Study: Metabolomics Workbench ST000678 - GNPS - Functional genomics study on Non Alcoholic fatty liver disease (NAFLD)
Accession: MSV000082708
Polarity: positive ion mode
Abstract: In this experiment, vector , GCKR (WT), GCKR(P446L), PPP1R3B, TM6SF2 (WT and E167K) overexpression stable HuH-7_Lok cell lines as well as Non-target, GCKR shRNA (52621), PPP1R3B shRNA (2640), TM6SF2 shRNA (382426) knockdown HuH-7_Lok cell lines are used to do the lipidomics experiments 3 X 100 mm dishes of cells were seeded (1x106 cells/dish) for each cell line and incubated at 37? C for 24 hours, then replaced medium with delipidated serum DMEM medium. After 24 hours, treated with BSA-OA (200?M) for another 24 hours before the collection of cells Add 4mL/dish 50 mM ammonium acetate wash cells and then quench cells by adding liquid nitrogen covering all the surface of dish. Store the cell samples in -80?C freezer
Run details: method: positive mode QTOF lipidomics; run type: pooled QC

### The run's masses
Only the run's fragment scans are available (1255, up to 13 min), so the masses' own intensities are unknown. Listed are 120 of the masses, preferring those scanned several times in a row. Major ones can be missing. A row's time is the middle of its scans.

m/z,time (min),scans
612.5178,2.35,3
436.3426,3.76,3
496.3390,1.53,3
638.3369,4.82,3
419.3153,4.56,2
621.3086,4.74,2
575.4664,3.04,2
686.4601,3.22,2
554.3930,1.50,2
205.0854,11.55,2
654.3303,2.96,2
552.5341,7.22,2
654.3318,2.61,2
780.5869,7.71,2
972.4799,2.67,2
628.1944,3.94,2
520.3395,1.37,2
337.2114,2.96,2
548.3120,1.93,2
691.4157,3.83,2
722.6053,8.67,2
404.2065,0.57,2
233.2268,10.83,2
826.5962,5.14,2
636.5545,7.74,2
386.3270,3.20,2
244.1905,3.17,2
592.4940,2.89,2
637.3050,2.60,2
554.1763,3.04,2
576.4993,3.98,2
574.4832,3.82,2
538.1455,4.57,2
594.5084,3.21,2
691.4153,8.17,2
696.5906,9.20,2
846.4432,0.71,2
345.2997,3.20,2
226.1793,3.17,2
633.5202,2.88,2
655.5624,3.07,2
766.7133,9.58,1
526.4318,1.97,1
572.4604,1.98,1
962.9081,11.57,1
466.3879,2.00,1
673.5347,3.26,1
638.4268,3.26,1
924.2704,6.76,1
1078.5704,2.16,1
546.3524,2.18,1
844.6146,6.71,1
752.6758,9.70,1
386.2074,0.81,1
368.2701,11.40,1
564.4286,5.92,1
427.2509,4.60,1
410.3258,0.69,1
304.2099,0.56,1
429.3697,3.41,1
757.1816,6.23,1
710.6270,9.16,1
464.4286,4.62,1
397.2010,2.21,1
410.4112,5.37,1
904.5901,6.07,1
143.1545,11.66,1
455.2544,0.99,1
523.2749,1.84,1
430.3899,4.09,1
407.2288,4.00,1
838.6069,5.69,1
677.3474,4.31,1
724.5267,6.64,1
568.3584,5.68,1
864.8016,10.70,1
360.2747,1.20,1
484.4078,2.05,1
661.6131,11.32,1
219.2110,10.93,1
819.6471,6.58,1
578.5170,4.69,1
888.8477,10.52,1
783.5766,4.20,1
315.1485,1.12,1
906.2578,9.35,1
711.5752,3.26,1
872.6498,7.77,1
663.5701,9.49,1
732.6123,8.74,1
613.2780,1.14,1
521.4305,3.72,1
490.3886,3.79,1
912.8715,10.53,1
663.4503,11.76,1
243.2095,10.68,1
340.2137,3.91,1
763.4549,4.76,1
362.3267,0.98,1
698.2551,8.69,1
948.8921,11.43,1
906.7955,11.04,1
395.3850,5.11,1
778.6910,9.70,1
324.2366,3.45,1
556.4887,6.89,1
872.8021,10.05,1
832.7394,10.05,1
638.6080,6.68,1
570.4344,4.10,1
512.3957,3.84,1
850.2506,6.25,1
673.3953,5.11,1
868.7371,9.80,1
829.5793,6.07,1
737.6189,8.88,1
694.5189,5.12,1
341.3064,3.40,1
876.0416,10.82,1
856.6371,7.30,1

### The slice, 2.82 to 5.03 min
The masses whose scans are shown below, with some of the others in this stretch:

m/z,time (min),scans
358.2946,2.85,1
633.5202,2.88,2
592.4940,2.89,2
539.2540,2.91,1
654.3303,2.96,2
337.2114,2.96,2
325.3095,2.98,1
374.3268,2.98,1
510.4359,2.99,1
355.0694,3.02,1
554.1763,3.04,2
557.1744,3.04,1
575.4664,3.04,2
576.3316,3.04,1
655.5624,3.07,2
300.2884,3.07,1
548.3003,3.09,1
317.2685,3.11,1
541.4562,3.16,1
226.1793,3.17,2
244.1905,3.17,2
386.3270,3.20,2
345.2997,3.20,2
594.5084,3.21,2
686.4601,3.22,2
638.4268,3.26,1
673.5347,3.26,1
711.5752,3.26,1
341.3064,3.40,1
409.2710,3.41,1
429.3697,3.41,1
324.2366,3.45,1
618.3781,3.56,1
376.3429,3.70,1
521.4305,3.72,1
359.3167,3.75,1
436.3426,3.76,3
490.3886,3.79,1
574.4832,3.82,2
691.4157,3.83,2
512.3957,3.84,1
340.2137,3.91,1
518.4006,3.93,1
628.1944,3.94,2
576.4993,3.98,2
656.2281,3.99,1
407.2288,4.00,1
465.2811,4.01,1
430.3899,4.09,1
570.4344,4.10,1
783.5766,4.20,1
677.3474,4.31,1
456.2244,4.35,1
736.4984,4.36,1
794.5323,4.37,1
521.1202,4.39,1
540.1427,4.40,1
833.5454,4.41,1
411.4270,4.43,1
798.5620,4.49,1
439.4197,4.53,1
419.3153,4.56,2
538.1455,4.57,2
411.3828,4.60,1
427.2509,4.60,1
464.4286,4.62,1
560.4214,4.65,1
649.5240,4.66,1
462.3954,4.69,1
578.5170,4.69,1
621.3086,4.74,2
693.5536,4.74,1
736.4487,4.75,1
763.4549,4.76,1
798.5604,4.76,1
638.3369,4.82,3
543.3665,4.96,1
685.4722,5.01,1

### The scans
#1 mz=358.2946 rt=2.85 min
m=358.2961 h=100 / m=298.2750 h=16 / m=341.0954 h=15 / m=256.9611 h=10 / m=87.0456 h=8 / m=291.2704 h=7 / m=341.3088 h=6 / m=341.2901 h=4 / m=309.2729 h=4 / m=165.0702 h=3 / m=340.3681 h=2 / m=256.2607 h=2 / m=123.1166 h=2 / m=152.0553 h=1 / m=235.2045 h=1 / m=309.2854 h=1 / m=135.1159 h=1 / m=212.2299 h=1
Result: Ion formula probably C20H40NO4+.

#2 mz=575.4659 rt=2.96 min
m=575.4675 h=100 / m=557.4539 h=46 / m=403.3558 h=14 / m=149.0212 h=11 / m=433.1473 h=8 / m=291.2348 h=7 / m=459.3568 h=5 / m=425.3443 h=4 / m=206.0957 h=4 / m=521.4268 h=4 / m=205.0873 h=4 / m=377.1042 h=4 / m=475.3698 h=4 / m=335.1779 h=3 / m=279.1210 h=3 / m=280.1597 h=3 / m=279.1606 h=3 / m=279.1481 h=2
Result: Ion formula probably C36H63O5+.
Peak formulas, by exact mass: m/z 279.1210 C15H19O5+; m/z 279.1606 C16H23O4+; m/z 403.3558 C27H47O2+ (C9H16O3 lost); m/z 557.4539 C36H61O4+ (H2O lost); m/z 575.4675 C36H63O5+ (precursor)

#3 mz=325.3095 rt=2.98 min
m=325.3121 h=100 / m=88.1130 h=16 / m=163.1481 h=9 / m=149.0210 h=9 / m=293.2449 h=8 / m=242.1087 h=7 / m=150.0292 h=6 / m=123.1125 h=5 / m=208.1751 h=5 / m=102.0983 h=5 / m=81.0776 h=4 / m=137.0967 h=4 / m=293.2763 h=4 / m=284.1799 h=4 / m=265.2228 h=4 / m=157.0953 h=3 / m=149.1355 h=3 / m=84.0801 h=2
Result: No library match. No formula scored well. Fragments with one fitting formula: 88.1130 C5H14N+, 84.0801 C5H10N+.

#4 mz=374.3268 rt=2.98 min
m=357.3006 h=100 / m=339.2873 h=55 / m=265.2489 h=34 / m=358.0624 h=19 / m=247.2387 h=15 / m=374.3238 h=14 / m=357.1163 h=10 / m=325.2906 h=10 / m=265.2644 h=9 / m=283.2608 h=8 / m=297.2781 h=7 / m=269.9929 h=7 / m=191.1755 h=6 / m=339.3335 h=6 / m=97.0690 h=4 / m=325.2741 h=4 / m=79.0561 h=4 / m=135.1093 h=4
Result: Probably MG 18:1, C21H40O4, as [M+NH4]+. A better scan would help confirm this.
Peak formulas, by exact mass: m/z 297.2781 C19H37O2+ (C2H7NO2 lost); m/z 339.2873 C21H39O3+ (H2O + NH3 lost); m/z 357.3006 C21H41O4+ (NH3 lost); m/z 374.3238 C21H44NO4+ (precursor)

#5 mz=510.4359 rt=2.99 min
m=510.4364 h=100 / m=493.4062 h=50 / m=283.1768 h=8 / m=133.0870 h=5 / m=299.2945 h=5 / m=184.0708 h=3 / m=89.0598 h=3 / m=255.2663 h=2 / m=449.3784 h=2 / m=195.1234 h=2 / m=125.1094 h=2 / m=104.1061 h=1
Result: Ion formula probably C27H60NO7+. The call may need more than this one scan.

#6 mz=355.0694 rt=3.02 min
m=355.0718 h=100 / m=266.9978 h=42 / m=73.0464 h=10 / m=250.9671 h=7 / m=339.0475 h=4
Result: Reads as siloxane background ion.

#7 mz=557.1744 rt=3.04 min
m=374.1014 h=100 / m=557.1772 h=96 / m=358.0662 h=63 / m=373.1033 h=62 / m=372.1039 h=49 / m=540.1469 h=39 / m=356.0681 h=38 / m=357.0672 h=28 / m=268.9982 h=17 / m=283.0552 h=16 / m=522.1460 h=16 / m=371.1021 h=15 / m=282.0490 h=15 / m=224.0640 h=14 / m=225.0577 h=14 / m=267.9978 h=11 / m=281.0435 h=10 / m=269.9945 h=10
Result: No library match. Formula candidates: C31H29N2O6S+, score 0.16. Mass differences fit NH3 to 540.1469.

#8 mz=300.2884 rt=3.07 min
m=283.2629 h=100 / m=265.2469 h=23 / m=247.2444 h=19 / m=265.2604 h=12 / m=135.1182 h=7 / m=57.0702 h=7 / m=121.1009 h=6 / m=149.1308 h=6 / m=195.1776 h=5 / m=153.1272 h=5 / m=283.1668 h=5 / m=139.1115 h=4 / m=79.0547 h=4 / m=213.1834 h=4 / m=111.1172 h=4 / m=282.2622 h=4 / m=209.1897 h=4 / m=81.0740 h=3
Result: Ion formula probably C18H38NO2+. This ion alone may not settle the call.
Peak formulas, by exact mass: m/z 57.0702 C4H9+; m/z 79.0547 C6H7+; m/z 111.1172 C8H15+ (C10H23NO2 lost); m/z 121.1009 C9H13+; m/z 139.1115 C9H15O+; m/z 153.1272 C10H17O+; m/z 213.1834 C13H25O2+ (C5H13N lost); m/z 283.2629 C18H35O2+ (NH3 lost)

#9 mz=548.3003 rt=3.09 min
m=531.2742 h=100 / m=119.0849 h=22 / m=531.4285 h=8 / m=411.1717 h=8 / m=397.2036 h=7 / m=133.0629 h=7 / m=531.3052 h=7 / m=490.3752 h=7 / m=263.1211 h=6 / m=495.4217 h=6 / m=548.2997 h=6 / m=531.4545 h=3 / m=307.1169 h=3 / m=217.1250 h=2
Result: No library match. No formula scored well. Mass differences fit NH3 to 531.2742. Fragments with one fitting formula: 119.0849 C9H11+.

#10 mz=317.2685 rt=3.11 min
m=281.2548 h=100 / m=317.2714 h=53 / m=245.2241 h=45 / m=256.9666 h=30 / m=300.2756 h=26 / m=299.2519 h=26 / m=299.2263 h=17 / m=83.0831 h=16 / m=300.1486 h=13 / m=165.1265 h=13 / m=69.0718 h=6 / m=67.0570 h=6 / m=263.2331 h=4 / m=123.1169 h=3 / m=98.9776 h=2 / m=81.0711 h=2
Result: Ion C18H37O4+, likely [M+H]+ of C18H36O4; structure open.

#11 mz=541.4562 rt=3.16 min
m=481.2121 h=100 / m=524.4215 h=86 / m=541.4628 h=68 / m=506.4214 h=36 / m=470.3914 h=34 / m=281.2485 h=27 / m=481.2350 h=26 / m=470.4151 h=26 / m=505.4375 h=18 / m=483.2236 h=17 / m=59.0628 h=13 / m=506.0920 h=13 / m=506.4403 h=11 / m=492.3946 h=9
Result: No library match. No formula scored well. Mass differences fit H2O + NH3 to 506.4214, 2 H2O to 505.4375.

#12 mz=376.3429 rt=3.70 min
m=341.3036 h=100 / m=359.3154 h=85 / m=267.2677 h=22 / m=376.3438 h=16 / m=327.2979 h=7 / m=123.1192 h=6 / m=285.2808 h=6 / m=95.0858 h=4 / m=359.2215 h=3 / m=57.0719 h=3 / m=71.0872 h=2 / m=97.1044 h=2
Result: Ion C21H46NO4+, likely [M+NH4]+ of C21H42O4; structure open. Class: Glycerolipids.
Peak formulas, by exact mass: m/z 267.2677 C18H35O+; m/z 341.3036 C21H41O3+ (H2O + NH3 lost); m/z 359.3154 C21H43O4+ (NH3 lost); m/z 376.3438 C21H46NO4+ (precursor)

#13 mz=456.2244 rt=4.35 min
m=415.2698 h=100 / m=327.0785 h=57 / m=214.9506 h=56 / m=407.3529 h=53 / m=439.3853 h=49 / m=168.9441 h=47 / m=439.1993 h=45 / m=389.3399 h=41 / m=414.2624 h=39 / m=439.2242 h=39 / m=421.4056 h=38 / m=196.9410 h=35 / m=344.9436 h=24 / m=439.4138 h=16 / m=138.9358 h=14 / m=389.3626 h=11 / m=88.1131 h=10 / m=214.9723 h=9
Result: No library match. No formula scored well. Mass differences fit NH3 to 439.1993.

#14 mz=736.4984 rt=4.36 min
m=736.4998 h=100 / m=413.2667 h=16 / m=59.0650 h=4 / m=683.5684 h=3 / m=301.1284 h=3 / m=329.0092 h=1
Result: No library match. Formula candidates: C41H70NO10+, score 0.09.

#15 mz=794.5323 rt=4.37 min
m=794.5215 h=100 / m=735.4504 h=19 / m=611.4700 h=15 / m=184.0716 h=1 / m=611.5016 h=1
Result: Ion formula probably C42H78NNaO9P+.

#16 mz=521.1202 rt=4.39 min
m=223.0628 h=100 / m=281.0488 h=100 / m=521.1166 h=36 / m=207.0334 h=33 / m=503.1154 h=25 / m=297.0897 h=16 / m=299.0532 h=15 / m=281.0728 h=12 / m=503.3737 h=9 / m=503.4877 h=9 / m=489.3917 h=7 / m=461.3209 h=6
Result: Reads as siloxane background ion.

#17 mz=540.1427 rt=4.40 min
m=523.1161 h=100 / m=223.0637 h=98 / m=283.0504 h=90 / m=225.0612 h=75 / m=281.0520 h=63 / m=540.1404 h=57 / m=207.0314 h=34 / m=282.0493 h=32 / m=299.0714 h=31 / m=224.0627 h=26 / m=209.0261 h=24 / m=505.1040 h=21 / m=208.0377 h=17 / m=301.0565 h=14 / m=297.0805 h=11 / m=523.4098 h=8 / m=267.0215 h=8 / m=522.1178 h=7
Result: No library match. No formula scored well. Mass differences fit NH3 to 523.1161, H2O + NH3 to 505.1040.

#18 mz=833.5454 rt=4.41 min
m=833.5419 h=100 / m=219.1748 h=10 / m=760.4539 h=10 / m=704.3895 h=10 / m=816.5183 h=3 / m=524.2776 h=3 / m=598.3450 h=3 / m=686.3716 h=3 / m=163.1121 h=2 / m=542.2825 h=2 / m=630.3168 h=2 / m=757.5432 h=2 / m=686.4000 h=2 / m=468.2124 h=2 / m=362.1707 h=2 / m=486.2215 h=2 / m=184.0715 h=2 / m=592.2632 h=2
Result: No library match. No formula scored well. Mass differences fit NH3 to 816.5183. Fragments with one fitting formula: 163.1121 C11H15O+.

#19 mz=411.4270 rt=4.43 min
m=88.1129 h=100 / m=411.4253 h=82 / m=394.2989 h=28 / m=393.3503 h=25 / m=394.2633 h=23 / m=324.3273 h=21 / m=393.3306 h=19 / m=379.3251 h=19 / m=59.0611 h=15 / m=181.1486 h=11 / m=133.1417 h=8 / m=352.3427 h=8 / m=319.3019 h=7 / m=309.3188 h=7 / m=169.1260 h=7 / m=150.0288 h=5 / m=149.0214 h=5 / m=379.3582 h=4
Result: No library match. No formula scored well. Fragments with one fitting formula: 88.1129 C5H14N+, 59.0611 C2H7N2+.

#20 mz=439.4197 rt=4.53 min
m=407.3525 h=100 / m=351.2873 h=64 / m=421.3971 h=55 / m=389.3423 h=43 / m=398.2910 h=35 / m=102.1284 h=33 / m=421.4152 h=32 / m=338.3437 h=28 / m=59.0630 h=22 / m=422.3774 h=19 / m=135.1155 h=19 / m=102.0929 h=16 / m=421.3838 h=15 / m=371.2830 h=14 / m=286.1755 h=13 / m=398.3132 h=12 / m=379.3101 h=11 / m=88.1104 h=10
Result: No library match. No formula scored well. Fragments with one fitting formula: 102.1284 C6H16N+.

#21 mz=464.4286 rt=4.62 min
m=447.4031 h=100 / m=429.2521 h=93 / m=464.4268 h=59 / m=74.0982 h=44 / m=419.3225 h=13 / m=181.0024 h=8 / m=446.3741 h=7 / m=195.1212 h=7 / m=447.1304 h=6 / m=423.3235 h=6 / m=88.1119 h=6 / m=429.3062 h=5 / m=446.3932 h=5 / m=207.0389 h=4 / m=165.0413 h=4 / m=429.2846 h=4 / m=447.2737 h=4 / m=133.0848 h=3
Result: Ion formula probably C26H58NO5+. A better scan would help confirm this.

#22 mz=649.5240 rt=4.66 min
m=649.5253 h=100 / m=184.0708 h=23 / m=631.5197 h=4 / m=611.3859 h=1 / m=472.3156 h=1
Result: The ion is C35H74N2O6P+. A better scan would help confirm this.

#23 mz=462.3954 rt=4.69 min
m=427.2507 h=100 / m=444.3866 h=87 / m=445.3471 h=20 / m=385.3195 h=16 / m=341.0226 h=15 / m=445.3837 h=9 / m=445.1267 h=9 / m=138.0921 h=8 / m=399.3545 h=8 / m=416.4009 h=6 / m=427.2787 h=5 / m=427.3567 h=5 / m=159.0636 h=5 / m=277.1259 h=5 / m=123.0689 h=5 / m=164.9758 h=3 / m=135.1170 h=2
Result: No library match. No formula scored well. Mass differences fit H2O to 444.3866. Fragments with one fitting formula: 138.0921 C8H12NO+.

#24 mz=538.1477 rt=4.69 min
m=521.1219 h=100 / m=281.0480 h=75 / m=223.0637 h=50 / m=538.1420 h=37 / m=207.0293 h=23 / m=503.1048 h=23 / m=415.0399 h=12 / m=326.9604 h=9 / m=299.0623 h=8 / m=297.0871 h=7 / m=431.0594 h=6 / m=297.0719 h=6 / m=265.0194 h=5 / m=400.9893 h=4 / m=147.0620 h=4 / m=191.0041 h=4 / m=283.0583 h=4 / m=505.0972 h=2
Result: Reads as siloxane background ion.

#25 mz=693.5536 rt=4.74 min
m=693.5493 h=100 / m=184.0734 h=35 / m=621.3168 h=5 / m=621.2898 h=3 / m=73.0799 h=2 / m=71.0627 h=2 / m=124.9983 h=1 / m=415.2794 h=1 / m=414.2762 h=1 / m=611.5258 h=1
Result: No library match. Formula candidates: C37H78N2O7P+, score 0.12.

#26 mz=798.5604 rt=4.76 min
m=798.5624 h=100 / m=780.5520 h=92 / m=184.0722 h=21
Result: Tentatively the lipid PC 36:4;O (C44H80NO9P, [M+H]+).
Peak formulas, by exact mass: m/z 184.0722 C5H15NO4P+; m/z 780.5520 C44H79NO8P+ (H2O lost); m/z 798.5624 C44H81NO9P+ (precursor)

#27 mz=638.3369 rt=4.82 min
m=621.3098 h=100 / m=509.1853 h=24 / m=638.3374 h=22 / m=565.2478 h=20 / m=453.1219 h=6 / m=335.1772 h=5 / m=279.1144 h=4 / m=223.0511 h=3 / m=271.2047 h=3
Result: Ion formula probably C33H54NO7P2+.
Ranked candidates for C33H50O7P2 [M+NH4]+: CC(C)(C)c1ccc(OP2OCC3(CO2)COP(=O)(Oc2ccc(C(C)(C)C)cc2C(C)(C)C)OC3)c(C(C)(C)C)c1 39%; none of these 61%
Peak formulas, by exact mass: m/z 453.1219 C21H27O7P2+ (C12H27N lost); m/z 509.1853 C25H35O7P2+ (C8H19N lost); m/z 565.2478 C29H43O7P2+ (C4H11N lost); m/z 621.3098 C33H51O7P2+ (NH3 lost); m/z 638.3374 C33H54NO7P2+ (precursor)

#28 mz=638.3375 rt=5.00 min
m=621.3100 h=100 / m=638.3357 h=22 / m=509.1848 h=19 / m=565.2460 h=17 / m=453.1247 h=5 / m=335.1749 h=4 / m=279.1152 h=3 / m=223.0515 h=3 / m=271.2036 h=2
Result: Ion formula probably C33H54NO7P2+.
Ranked candidates for C33H50O7P2 [M+NH4]+: CC(C)(C)c1ccc(OP2OCC3(CO2)COP(=O)(Oc2ccc(C(C)(C)C)cc2C(C)(C)C)OC3)c(C(C)(C)C)c1 39%; none of these 61%
Peak formulas, by exact mass: m/z 453.1247 C21H27O7P2+ (C12H27N lost); m/z 509.1848 C25H35O7P2+ (C8H19N lost); m/z 565.2460 C29H43O7P2+ (C4H11N lost); m/z 621.3100 C33H51O7P2+ (NH3 lost); m/z 638.3357 C33H54NO7P2+ (precursor)

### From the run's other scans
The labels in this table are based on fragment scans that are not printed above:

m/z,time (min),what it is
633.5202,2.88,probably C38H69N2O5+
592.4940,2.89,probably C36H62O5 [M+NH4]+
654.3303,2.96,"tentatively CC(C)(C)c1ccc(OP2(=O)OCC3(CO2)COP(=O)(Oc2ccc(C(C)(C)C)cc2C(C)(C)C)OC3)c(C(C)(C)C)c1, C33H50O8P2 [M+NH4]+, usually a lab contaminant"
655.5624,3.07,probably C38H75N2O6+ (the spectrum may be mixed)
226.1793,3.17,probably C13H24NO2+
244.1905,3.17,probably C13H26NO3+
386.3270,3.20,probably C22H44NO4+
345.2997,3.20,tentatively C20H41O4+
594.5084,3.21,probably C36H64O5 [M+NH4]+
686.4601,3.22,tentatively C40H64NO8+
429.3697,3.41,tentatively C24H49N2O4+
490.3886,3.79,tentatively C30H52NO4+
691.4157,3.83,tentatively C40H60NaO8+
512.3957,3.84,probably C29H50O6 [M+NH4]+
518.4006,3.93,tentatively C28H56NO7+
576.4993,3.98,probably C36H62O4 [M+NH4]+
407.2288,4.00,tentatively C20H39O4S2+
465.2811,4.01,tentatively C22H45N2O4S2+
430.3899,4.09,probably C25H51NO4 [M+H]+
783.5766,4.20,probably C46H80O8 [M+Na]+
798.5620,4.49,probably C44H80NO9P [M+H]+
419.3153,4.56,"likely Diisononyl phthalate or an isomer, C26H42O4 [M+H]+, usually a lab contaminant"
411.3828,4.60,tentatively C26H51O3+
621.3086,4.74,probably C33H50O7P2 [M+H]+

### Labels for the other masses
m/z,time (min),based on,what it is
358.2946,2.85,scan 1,tentatively C20H40NO4+
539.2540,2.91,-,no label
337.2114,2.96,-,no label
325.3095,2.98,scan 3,no label
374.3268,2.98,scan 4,"likely MG 18:1, C21H40O4 [M+NH4]+"
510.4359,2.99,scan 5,tentatively C27H60NO7+
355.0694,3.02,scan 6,probably a siloxane background ion
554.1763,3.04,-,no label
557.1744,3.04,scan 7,no label
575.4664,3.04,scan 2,tentatively C36H63O5+
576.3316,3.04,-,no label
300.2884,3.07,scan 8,tentatively C18H38NO2+
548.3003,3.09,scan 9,no label
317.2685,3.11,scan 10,probably C18H36O4 [M+H]+
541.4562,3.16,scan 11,no label
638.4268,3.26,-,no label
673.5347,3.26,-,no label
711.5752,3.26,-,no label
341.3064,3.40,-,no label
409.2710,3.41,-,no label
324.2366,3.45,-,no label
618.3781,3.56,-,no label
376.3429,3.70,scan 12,probably C21H42O4 [M+NH4]+
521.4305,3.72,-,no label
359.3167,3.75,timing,probably [M+H]+ of the molecule that gives 376.3429 (C21H42O4)
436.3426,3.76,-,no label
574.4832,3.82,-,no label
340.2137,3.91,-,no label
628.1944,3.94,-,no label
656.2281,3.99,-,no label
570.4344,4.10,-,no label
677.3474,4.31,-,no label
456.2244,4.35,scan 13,no label
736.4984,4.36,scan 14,no label
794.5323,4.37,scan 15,tentatively C42H78NNaO9P+
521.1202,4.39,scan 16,probably a siloxane background ion
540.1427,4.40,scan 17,no label
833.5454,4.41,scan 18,no label
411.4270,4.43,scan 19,no label
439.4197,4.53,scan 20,no label
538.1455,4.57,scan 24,probably a siloxane background ion
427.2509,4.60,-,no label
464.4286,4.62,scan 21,tentatively C26H58NO5+
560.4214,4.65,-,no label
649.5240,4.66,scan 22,probably C35H74N2O6P+
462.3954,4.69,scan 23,no label
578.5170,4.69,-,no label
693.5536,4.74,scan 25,no label
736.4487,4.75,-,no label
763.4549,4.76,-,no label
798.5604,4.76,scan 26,"tentatively PC 36:4;O, C44H80NO9P [M+H]+"
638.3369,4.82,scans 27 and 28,tentatively C33H54NO7P2+
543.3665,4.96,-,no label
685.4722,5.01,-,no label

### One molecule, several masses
- At 3.70 min, 2 masses probably come from one molecule, C21H42O4: 376.3429 [M+NH4]+ and 359.3167 [M+H]+.